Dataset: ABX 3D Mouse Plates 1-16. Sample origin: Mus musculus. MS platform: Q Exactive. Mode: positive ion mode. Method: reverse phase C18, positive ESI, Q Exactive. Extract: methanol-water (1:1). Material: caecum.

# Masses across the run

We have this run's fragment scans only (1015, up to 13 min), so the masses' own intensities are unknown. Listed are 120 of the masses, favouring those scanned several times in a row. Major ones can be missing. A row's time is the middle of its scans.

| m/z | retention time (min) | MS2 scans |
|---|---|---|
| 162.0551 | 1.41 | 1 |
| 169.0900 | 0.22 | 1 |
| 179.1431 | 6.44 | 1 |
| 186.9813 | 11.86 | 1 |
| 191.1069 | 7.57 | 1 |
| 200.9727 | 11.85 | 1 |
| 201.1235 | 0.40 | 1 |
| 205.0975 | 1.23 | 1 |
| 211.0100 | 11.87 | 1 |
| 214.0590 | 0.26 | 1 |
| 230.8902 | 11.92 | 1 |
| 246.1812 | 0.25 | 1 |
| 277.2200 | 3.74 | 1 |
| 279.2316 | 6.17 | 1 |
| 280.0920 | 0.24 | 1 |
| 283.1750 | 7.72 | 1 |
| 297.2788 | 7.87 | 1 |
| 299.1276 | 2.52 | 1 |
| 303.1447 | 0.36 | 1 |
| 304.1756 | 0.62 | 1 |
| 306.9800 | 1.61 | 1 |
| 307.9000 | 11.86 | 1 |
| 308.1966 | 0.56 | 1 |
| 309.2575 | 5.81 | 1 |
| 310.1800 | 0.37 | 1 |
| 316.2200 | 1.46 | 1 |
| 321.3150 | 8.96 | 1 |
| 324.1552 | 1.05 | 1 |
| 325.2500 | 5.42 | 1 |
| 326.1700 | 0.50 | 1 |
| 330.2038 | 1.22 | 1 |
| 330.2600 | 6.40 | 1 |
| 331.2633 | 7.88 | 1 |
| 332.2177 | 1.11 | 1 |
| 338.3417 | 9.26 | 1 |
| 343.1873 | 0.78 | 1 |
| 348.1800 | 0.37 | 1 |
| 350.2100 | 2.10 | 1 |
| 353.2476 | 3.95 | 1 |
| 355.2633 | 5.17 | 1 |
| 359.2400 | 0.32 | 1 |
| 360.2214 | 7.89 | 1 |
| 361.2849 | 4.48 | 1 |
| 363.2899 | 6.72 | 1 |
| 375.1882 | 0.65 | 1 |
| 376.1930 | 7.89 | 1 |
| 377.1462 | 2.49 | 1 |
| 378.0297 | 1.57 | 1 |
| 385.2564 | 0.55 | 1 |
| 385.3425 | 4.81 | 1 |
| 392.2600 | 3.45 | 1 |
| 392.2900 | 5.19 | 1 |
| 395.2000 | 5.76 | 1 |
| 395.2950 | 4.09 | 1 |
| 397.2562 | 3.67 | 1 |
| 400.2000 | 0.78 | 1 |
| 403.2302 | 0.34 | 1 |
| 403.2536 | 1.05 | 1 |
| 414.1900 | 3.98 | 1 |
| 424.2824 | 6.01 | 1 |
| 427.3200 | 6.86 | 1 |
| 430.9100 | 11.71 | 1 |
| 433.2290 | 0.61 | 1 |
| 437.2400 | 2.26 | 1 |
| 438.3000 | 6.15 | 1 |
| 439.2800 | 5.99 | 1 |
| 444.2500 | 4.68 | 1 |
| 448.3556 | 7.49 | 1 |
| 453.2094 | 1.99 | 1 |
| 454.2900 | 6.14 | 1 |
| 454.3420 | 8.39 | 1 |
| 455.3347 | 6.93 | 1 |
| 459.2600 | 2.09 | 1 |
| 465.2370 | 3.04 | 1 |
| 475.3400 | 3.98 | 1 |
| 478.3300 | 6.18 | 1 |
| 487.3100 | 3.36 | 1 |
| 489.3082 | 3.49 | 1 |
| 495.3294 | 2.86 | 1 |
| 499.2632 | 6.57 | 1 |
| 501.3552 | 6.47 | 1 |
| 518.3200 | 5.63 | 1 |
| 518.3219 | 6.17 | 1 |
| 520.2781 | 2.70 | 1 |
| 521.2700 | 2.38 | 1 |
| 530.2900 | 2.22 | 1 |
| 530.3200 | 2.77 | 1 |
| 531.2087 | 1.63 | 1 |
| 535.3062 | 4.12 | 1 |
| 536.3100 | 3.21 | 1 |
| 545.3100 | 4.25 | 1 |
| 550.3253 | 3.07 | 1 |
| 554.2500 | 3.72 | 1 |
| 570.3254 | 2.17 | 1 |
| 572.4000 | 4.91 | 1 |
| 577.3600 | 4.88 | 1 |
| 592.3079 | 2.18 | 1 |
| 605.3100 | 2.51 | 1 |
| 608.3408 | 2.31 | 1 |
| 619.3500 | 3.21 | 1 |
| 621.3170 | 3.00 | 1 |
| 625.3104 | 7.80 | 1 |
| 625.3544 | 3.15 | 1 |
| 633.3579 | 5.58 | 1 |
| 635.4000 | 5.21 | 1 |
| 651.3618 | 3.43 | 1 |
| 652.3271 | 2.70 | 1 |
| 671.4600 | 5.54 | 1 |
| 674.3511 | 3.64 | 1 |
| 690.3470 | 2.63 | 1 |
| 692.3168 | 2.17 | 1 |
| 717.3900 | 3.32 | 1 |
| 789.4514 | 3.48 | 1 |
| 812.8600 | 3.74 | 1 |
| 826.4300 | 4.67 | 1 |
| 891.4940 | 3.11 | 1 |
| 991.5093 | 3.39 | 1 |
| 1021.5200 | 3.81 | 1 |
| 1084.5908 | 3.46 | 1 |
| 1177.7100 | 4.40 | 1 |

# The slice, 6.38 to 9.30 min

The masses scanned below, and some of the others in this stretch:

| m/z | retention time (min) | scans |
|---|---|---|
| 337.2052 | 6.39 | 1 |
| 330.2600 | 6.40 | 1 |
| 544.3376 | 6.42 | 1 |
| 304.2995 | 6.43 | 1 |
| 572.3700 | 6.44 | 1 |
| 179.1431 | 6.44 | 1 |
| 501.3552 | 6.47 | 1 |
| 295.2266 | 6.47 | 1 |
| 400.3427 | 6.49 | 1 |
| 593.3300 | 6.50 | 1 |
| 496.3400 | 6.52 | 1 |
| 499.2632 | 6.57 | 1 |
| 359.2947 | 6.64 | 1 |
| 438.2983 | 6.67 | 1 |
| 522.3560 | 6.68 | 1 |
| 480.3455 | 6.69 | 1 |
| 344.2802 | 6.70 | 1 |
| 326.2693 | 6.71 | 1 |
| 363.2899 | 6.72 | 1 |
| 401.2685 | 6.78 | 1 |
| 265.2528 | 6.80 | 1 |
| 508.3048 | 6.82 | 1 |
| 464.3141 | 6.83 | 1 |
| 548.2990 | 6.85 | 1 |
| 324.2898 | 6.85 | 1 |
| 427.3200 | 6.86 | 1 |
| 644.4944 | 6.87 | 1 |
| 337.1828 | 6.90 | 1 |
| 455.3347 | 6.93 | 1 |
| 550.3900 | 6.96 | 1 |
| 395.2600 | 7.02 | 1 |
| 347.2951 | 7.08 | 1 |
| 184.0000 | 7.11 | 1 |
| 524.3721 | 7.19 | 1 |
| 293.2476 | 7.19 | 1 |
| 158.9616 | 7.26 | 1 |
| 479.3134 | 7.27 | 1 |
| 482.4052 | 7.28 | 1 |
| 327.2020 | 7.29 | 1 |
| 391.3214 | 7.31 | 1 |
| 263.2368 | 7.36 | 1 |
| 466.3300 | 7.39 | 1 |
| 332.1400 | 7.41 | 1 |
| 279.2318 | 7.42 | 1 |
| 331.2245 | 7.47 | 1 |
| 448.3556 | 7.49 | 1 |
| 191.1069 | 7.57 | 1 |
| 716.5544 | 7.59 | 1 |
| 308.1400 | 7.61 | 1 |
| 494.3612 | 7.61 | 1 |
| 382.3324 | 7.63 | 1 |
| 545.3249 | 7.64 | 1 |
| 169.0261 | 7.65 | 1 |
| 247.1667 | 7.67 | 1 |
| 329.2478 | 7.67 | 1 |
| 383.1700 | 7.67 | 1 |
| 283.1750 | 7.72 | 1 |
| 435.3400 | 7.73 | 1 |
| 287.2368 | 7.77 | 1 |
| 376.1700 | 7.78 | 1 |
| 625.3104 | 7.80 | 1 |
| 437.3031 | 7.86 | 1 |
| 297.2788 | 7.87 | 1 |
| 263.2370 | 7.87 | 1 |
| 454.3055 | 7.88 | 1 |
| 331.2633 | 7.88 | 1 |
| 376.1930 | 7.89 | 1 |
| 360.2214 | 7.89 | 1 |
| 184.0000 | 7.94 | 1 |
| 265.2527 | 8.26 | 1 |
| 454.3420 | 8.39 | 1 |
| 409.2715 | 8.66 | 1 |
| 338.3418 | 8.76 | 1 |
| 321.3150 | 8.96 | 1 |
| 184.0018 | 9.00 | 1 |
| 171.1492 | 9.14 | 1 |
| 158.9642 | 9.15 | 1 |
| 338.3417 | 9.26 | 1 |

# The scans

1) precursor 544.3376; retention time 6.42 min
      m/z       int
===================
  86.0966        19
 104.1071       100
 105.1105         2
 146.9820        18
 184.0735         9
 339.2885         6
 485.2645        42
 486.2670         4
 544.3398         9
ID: [M+Na]+ of LPC 18:1, C26H52NO7P; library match, given at the level the spectrum supports. Double-bond position and branching are not determined.
Annotated peaks:
  544.3398 precursor
  485.2645 C23H43NaO7P+
  146.9820 C2H5NaO4P+
  104.1071 C5H14NO+
  86.0966 C5H12N+

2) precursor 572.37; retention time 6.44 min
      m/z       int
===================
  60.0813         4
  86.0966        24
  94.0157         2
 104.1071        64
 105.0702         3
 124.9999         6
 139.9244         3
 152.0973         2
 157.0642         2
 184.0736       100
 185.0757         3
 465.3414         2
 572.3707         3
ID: Lipid: LPC 22:4 (C30H54NO7P, [M+H]+). The chain is known only by its carbons and double bonds.
Annotated peaks:
  572.3707 precursor
  184.0736 C5H15NO4P+
  124.9999 C2H6O4P+
  104.1071 C5H14NO+
  86.0966 C5H12N+

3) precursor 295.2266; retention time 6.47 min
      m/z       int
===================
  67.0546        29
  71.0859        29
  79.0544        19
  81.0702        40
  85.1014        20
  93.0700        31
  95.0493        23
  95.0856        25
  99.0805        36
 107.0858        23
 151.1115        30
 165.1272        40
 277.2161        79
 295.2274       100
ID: [M+H]+ of FA 18:3;O, C18H30O3; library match, given at the level the spectrum supports. Only the carbons, unsaturation and extra oxygens of the chain are known.
Annotated peaks:
  295.2274 precursor
  277.2161 C18H29O2+
  165.1272 C11H17O+
  151.1115 C10H15O+
  107.0858 C8H11+
  99.0805 C6H11O+
  95.0856 C7H11+
  95.0493 C6H7O+
  93.0700 C7H9+
  85.1014 C6H13+
  81.0702 C6H9+
  79.0544 C6H7+
  71.0859 C5H11+
  67.0546 C5H7+

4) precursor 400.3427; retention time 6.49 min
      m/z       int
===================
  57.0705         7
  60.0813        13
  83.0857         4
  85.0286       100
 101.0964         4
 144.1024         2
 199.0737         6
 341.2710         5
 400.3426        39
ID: [M]+ of CAR 16:0, C23H46NO4; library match, given at the level the spectrum supports.
Annotated peaks:
  400.3426 precursor
  144.1024 C7H14NO2+
  85.0286 C4H5O2+
  60.0813 C3H10N+
  57.0705 C4H9+

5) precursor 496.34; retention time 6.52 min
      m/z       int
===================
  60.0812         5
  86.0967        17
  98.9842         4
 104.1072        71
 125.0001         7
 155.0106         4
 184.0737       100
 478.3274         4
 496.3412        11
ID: Fragments are those of a lysophosphatidylcholine. Mass fits LPC 16:0, C24H50NO7P, as [M+H]+.
Annotated peaks:
  496.3412 precursor
  184.0737 C5H15NO4P+
  155.0106 C3H8O5P+
  125.0001 C2H6O4P+
  104.1072 C5H14NO+
  86.0967 C5H12N+
  60.0812 C3H10N+

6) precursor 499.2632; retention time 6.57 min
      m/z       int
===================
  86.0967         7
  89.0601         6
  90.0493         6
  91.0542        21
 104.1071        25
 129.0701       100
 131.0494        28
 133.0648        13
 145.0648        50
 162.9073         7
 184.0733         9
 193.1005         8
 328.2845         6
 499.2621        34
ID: Fragments with one fitting formula: 129.0701 C10H9+, 104.1071 C5H14NO+, 91.0542 C7H7+, 89.0601 C4H9O2+, 86.0967 C5H12N+. Often a marker: 104.1071 (choline), 91.0542 (benzyl or tropylium); isomers are possible.

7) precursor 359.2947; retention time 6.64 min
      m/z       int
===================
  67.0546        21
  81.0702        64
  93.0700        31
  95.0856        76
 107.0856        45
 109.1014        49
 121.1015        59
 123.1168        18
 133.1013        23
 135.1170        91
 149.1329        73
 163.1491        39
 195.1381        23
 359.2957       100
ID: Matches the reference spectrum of Lithocholic acid. Formula C24H40O3, ion [M+H-H2O]+, structure CC(CCC(=O)O)C1CCC2C3CCC4CC(O)CCC4(C)C3CCC12C.
Annotated peaks:
  359.2957 precursor
  195.1381 C12H19O2+
  163.1491 C12H19+
  149.1329 C11H17+
  135.1170 C10H15+
  133.1013 C10H13+
  123.1168 C9H15+
  121.1015 C9H13+
  109.1014 C8H13+
  107.0856 C8H11+
  95.0856 C7H11+
  93.0700 C7H9+
  81.0702 C6H9+
  67.0546 C5H7+

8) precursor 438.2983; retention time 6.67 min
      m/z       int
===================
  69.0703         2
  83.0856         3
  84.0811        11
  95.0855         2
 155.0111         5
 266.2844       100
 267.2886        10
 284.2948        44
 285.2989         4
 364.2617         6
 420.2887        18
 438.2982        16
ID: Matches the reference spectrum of LPE O-16:1: C21H44NO6P, ion [M+H]+.
Annotated peaks:
  438.2982 precursor
  420.2887 C21H43NO5P+
  364.2617 C18H39NO4P+
  284.2948 C18H38NO+
  266.2844 C18H36N+
  155.0111 C3H8O5P+
  95.0855 C7H11+
  84.0811 C5H10N+
  83.0856 C6H11+

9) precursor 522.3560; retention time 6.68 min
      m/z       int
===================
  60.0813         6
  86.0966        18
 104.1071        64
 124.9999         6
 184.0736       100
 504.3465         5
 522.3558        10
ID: lysophosphatidylcholine; LPC 18:1; C26H52NO7P; [M+H]+.
Annotated peaks:
  522.3558 precursor
  504.3465 C26H51NO6P+
  184.0736 C5H15NO4P+
  124.9999 C2H6O4P+
  104.1071 C5H14NO+
  86.0966 C5H12N+
  60.0813 C3H10N+

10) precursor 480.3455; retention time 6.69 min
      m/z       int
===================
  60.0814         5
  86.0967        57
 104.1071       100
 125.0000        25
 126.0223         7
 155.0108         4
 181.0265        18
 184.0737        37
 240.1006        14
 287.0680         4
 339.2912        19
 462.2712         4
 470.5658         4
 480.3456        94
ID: C24H50NO6P, seen as [M+H]+: LPC O-16:1.
Annotated peaks:
  480.3456 precursor
  240.1006 C8H19NO5P+
  184.0737 C5H15NO4P+
  181.0265 C5H10O5P+
  125.0000 C2H6O4P+
  104.1071 C5H14NO+
  86.0967 C5H12N+
  60.0814 C3H10N+

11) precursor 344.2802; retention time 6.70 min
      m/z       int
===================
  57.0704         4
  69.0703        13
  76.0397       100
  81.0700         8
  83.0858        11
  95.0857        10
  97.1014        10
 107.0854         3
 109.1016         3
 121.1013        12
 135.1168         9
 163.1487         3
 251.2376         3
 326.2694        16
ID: Formula C19H37NO4, ion [M+H]+. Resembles 2-(3-hydroxyheptadecanamido)acetic acid (CCCCCCCCCCCCCCC(O)CC(=O)NCC(=O)O) but not peak for peak; possibly an isomer. Chain, branch and double-bond positions are not determined.
Annotated peaks:
  326.2694 C19H36NO3+
  251.2376 C17H31O+
  163.1487 C12H19+
  135.1168 C10H15+
  121.1013 C9H13+
  109.1016 C8H13+
  107.0854 C8H11+
  97.1014 C7H13+
  95.0857 C7H11+
  83.0858 C6H11+
  81.0700 C6H9+
  76.0397 C2H6NO2+

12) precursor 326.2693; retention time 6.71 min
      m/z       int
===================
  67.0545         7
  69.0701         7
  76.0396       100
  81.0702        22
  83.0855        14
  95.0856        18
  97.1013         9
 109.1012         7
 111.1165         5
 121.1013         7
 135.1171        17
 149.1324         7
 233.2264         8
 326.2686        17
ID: Appears at about the same time as scan 11, and together they fit one molecule, C19H37NO4, as [M+H]+ there and [M+H-H2O]+ here. Without that clue: Tentative: FA 17:1 amide of glycine (C19H35NO3, [M+H]+). Double-bond position and branching are not determined.
Annotated peaks:
  326.2686 precursor
  149.1324 C11H17+
  135.1171 C10H15+
  121.1013 C9H13+
  111.1165 C8H15+
  109.1012 C8H13+
  97.1013 C7H13+
  95.0856 C7H11+
  83.0855 C6H11+
  81.0702 C6H9+
  76.0396 C2H6NO2+
  69.0701 C5H9+
  67.0545 C5H7+

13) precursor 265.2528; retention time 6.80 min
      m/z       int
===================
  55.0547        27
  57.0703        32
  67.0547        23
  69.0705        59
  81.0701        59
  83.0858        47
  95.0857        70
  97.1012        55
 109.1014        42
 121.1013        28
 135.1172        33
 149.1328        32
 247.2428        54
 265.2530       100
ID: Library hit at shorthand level: FA 18:1 | C18H34O2 | [M+H-H2O]+. Double-bond position and branching are not determined.
Annotated peaks:
  265.2530 precursor
  247.2428 C18H31+
  149.1328 C11H17+
  135.1172 C10H15+
  121.1013 C9H13+
  109.1014 C8H13+
  97.1012 C7H13+
  95.0857 C7H11+
  83.0858 C6H11+
  81.0701 C6H9+
  69.0705 C5H9+
  67.0547 C5H7+
  57.0703 C4H9+
  55.0547 C4H7+

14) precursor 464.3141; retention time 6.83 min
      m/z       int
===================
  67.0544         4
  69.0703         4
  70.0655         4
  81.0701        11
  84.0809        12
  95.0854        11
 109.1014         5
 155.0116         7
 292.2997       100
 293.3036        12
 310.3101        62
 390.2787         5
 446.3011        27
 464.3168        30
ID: [M+H]+ of C23H46NO6P. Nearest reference: LPE O-18:2; the fit is partial. Double-bond position and branching are not determined.
Annotated peaks:
  464.3168 precursor
  390.2787 C20H41NO4P+
  310.3101 C20H40NO+
  292.2997 C20H38N+
  155.0116 C3H8O5P+
  109.1014 C8H13+
  95.0854 C7H11+
  84.0809 C5H10N+
  81.0701 C6H9+
  70.0655 C4H8N+

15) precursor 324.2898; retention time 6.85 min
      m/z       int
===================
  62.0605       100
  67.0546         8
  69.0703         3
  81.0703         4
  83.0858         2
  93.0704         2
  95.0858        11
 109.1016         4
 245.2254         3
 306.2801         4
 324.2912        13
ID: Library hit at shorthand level: NAE 18:2 | C20H37NO2 | [M+H]+. Double-bond position and branching are not determined.
Annotated peaks:
  324.2912 precursor
  306.2801 C20H36NO+
  109.1016 C8H13+
  95.0858 C7H11+
  93.0704 C7H9+
  83.0858 C6H11+
  81.0703 C6H9+
  69.0703 C5H9+
  67.0546 C5H7+
  62.0605 C2H8NO+

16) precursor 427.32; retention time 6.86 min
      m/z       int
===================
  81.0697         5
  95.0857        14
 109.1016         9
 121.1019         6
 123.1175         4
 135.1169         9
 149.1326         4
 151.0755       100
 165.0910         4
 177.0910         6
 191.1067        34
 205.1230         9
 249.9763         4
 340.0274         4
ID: Fragments with one fitting formula: 135.1169 C10H15+, 121.1019 C9H13+, 109.1016 C8H13+, 95.0857 C7H11+, 81.0697 C6H9+.

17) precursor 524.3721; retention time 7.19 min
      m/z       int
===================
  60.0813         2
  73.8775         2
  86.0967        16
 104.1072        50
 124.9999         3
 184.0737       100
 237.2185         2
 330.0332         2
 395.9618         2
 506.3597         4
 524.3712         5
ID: Fragments are those of a lysophosphatidylcholine. Mass fits LPC 18:0, C26H54NO7P, as [M+H]+. The spectrum gives chain length, not branching or attachment site.
Annotated peaks:
  524.3712 precursor
  506.3597 C26H53NO6P+
  184.0737 C5H15NO4P+
  104.1072 C5H14NO+
  86.0967 C5H12N+

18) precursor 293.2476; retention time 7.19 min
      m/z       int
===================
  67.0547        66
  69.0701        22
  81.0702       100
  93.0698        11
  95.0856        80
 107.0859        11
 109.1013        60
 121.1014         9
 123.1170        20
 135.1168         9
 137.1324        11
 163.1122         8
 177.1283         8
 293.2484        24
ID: Lipid FA 18:2;O methyl ester (C19H34O3, [M+H-H2O]+), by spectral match.
Annotated peaks:
  293.2484 precursor
  177.1283 C12H17O+
  163.1122 C11H15O+
  137.1324 C10H17+
  135.1168 C10H15+
  123.1170 C9H15+
  121.1014 C9H13+
  109.1013 C8H13+
  107.0859 C8H11+
  95.0856 C7H11+
  93.0698 C7H9+
  81.0702 C6H9+
  69.0701 C5H9+
  67.0547 C5H7+

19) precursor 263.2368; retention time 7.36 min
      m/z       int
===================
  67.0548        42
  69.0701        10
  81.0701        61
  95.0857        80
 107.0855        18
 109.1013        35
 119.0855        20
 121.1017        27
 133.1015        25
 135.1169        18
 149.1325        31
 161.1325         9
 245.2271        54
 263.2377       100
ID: C18H30O, seen as [M+H]+. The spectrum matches 2,4,6-Tri-tert-butylphenol, C(C)(C)(C)c1cc(C(C)(C)C)c(O)c(C(C)(C)C)c1 (MSI level 2).
Annotated peaks:
  263.2377 precursor
  245.2271 C18H29+
  161.1325 C12H17+
  149.1325 C11H17+
  135.1169 C10H15+
  133.1015 C10H13+
  121.1017 C9H13+
  119.0855 C9H11+
  109.1013 C8H13+
  95.0857 C7H11+
  81.0701 C6H9+
  67.0548 C5H7+

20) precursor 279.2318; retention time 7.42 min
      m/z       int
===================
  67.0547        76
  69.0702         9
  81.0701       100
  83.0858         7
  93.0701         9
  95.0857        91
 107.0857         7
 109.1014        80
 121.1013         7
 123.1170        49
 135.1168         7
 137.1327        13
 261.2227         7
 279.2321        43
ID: FA 18:3, C18H30O2, [M+H]+ (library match). Double-bond position and branching are not determined.
Annotated peaks:
  279.2321 precursor
  261.2227 C18H29O+
  137.1327 C10H17+
  135.1168 C10H15+
  123.1170 C9H15+
  121.1013 C9H13+
  109.1014 C8H13+
  107.0857 C8H11+
  95.0857 C7H11+
  93.0701 C7H9+
  83.0858 C6H11+
  81.0701 C6H9+
  69.0702 C5H9+
  67.0547 C5H7+

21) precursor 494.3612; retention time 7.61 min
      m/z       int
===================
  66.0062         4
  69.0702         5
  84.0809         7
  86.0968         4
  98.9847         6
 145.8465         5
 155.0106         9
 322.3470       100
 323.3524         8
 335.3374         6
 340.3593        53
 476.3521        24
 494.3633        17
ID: C25H52NO6P, [M+H]+: LPE O-20:1 or an isomer (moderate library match). Double-bond position and branching are not determined.
Annotated peaks:
  494.3633 precursor
  476.3521 C25H51NO5P+
  340.3593 C22H46NO+
  322.3470 C22H44N+
  155.0106 C3H8O5P+

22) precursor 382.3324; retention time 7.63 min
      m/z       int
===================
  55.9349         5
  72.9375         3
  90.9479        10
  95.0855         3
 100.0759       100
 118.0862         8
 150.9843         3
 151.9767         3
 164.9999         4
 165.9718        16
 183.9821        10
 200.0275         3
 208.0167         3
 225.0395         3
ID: Fragments with one fitting formula: 118.0862 C5H12NO2+, 100.0759 C5H10NO+.

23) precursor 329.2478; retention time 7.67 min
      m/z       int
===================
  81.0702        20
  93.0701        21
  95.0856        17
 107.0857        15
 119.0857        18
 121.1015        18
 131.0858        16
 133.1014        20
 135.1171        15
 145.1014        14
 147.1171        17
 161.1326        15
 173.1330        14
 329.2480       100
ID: [M+H]+ of FA 22:6, C22H32O2; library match, given at the level the spectrum supports. The chain is known only by its carbons and double bonds.
Annotated peaks:
  329.2480 precursor
  173.1330 C13H17+
  161.1326 C12H17+
  147.1171 C11H15+
  145.1014 C11H13+
  135.1171 C10H15+
  133.1014 C10H13+
  131.0858 C10H11+
  121.1015 C9H13+
  119.0857 C9H11+
  107.0857 C8H11+
  95.0856 C7H11+
  93.0701 C7H9+
  81.0702 C6H9+

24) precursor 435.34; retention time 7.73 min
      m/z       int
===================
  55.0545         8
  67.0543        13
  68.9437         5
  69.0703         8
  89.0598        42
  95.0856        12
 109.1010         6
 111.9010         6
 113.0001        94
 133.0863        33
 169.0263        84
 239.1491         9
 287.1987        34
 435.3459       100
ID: Fragments with one fitting formula: 133.0863 C6H13O3+, 109.1010 C8H13+, 95.0856 C7H11+, 89.0598 C4H9O2+, 69.0703 C5H9+, 67.0543 C5H7+, 55.0545 C4H7+. Often a marker: 133.0863 (polyethylene glycol unit), 89.0598 (polyethylene glycol unit); isomers are possible.

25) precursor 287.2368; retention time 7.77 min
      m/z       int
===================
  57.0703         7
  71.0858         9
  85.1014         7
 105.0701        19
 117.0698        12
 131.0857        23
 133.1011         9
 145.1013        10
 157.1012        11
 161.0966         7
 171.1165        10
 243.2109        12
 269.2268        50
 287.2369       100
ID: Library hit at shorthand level: FA 20:4 | C20H32O2 | [M+H-H2O]+.
Annotated peaks:
  287.2369 precursor
  269.2268 C20H29+
  243.2109 C18H27+
  171.1165 C13H15+
  161.0966 C11H13O+
  157.1012 C12H13+
  145.1013 C11H13+
  133.1011 C10H13+
  131.0857 C10H11+
  117.0698 C9H9+
  105.0701 C8H9+
  85.1014 C6H13+

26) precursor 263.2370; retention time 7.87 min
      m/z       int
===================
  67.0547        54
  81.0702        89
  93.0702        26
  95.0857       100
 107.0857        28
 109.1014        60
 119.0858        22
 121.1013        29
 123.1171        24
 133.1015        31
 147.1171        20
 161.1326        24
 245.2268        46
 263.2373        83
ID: 2,4,6-Tri-tert-butylphenol, C18H30O, [M+H]+, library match (level 2). SMILES CC(C)(C)c1cc(C(C)(C)C)c(O)c(C(C)(C)C)c1.
Annotated peaks:
  263.2373 precursor
  245.2268 C18H29+
  161.1326 C12H17+
  147.1171 C11H15+
  133.1015 C10H13+
  123.1171 C9H15+
  121.1013 C9H13+
  119.0858 C9H11+
  109.1014 C8H13+
  107.0857 C8H11+
  95.0857 C7H11+
  93.0702 C7H9+
  81.0702 C6H9+
  67.0547 C5H7+

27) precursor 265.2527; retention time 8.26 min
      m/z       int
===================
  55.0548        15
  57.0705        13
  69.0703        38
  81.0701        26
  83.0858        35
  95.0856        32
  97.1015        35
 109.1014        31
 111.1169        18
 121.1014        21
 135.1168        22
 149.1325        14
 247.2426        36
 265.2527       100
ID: FA 18:1, C18H34O2, [M+H-H2O]+ (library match).
Annotated peaks:
  265.2527 precursor
  247.2426 C18H31+
  149.1325 C11H17+
  135.1168 C10H15+
  121.1014 C9H13+
  111.1169 C8H15+
  109.1014 C8H13+
  97.1015 C7H13+
  95.0856 C7H11+
  83.0858 C6H11+
  81.0701 C6H9+
  69.0703 C5H9+
  57.0705 C4H9+
  55.0548 C4H7+

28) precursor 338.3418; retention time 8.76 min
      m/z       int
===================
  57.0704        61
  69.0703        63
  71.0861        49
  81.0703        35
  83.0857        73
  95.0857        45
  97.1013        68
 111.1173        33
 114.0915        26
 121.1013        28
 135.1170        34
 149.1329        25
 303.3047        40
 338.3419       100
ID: [M+H]+ of FA 22:1 amide, C22H43NO; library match, given at the level the spectrum supports. The chain is known only by its carbons and double bonds.
Annotated peaks:
  338.3419 precursor
  303.3047 C22H39+
  149.1329 C11H17+
  135.1170 C10H15+
  121.1013 C9H13+
  114.0915 C6H12NO+
  111.1173 C8H15+
  97.1013 C7H13+
  95.0857 C7H11+
  83.0857 C6H11+
  81.0703 C6H9+
  71.0861 C5H11+
  69.0703 C5H9+
  57.0704 C4H9+

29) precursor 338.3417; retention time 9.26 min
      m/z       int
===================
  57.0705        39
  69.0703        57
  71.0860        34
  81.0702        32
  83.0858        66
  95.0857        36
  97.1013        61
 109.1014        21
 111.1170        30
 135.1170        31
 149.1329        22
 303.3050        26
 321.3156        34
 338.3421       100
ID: Lipid FA 22:1 amide (C22H43NO, [M+H]+), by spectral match. Double-bond position and branching are not determined.
Annotated peaks:
  338.3421 precursor
  321.3156 C22H41O+
  303.3050 C22H39+
  149.1329 C11H17+
  135.1170 C10H15+
  111.1170 C8H15+
  109.1014 C8H13+
  97.1013 C7H13+
  95.0857 C7H11+
  83.0858 C6H11+
  81.0702 C6H9+
  71.0860 C5H11+
  69.0703 C5H9+
  57.0705 C4H9+

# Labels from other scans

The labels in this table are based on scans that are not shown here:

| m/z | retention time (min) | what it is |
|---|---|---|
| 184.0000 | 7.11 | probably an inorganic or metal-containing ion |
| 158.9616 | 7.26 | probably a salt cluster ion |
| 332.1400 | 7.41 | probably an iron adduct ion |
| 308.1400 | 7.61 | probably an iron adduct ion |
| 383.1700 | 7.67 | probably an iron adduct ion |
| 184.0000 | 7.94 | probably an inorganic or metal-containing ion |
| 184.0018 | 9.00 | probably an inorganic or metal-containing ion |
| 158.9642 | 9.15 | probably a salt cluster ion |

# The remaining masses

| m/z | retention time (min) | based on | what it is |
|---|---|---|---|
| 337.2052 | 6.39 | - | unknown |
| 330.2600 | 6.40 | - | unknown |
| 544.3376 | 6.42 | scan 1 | putatively LPC 18:1, C26H52NO7P [M+Na]+ |
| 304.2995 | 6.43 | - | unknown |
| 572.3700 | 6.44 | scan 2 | LPC 22:4, C30H54NO7P [M+H]+ |
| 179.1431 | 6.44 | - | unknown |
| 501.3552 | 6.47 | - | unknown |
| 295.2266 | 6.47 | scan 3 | putatively FA 18:3;O, C18H30O3 [M+H]+ |
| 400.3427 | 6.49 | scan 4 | putatively CAR 16:0, C23H46NO4 [M]+ |
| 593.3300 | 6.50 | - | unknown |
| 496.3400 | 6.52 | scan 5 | LPC 16:0, C24H50NO7P [M+H]+ |
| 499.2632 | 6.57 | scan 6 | unknown |
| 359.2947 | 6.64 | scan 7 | putatively Lithocholic acid, C24H40O3 [M+H-H2O]+ |
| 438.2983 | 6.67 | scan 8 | putatively LPE O-16:1, C21H44NO6P [M+H]+ |
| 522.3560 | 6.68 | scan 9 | LPC 18:1, C26H52NO7P [M+H]+ |
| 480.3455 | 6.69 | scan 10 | putatively LPC O-16:1, C24H50NO6P [M+H]+ |
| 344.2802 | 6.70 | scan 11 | tentatively 2-(3-hydroxyheptadecanamido)acetic acid or an isomer, C19H37NO4 [M+H]+ |
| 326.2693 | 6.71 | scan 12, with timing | tentatively FA 17:1 amide of glycine or an isomer, C19H35NO3 [M+H]+, though it may just be [M+H-H2O]+ of the molecule that gives 344.2802 (tentatively 2-(3-hydroxyheptadecanamido)acetic acid or an isomer) |
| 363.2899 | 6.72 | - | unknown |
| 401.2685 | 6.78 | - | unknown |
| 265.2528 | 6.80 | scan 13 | putatively FA 18:1, C18H34O2 [M+H-H2O]+ |
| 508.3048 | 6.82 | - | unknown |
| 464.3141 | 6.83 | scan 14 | tentatively LPE O-18:2 or an isomer, C23H46NO6P [M+H]+ |
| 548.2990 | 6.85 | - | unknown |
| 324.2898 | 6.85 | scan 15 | putatively NAE 18:2, C20H37NO2 [M+H]+ |
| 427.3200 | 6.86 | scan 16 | unknown |
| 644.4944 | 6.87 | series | likely a PEG-type polymer or detergent, in a series with steps of C2H4O |
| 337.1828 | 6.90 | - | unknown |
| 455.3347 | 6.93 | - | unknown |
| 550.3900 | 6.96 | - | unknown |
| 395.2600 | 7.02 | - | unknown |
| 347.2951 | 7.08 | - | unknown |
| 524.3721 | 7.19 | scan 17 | LPC 18:0, C26H54NO7P [M+H]+ |
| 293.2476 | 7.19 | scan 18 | putatively FA 18:2;O methyl ester, C19H34O3 [M+H-H2O]+ |
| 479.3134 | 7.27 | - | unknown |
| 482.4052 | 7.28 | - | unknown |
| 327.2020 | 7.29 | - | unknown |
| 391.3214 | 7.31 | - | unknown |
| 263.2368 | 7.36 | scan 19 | putatively 2,4,6-Tri-tert-butylphenol, C18H30O [M+H]+, usually a lab contaminant |
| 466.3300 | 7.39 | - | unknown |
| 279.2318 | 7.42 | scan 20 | putatively FA 18:3, C18H30O2 [M+H]+ |
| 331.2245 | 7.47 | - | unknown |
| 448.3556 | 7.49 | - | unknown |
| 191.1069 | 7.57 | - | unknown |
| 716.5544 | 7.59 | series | likely a PEG-type polymer or detergent, in a series with steps of C2H4O |
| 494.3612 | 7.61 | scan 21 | tentatively LPE O-20:1 or an isomer, C25H52NO6P [M+H]+ |
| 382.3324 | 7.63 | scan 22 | unknown |
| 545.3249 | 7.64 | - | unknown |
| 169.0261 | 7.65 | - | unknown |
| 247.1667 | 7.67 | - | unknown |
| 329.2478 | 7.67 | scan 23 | putatively FA 22:6, C22H32O2 [M+H]+ |
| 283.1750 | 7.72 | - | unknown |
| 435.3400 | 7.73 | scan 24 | unknown |
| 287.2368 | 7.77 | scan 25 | putatively FA 20:4, C20H32O2 [M+H-H2O]+ |
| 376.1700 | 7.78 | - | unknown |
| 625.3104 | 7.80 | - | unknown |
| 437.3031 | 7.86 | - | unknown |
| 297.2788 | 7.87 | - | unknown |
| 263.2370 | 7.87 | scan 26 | putatively 2,4,6-Tri-tert-butylphenol, C18H30O [M+H]+, usually a lab contaminant |
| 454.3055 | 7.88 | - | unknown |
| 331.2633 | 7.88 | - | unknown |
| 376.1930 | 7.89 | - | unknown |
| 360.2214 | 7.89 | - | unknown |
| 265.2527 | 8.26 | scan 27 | putatively FA 18:1, C18H34O2 [M+H-H2O]+ |
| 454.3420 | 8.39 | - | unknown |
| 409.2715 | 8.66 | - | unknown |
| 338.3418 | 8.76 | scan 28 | putatively FA 22:1 amide, C22H43NO [M+H]+, usually a lab contaminant |
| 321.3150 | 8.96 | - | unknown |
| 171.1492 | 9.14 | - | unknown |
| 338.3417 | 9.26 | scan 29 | putatively FA 22:1 amide, C22H43NO [M+H]+, usually a lab contaminant |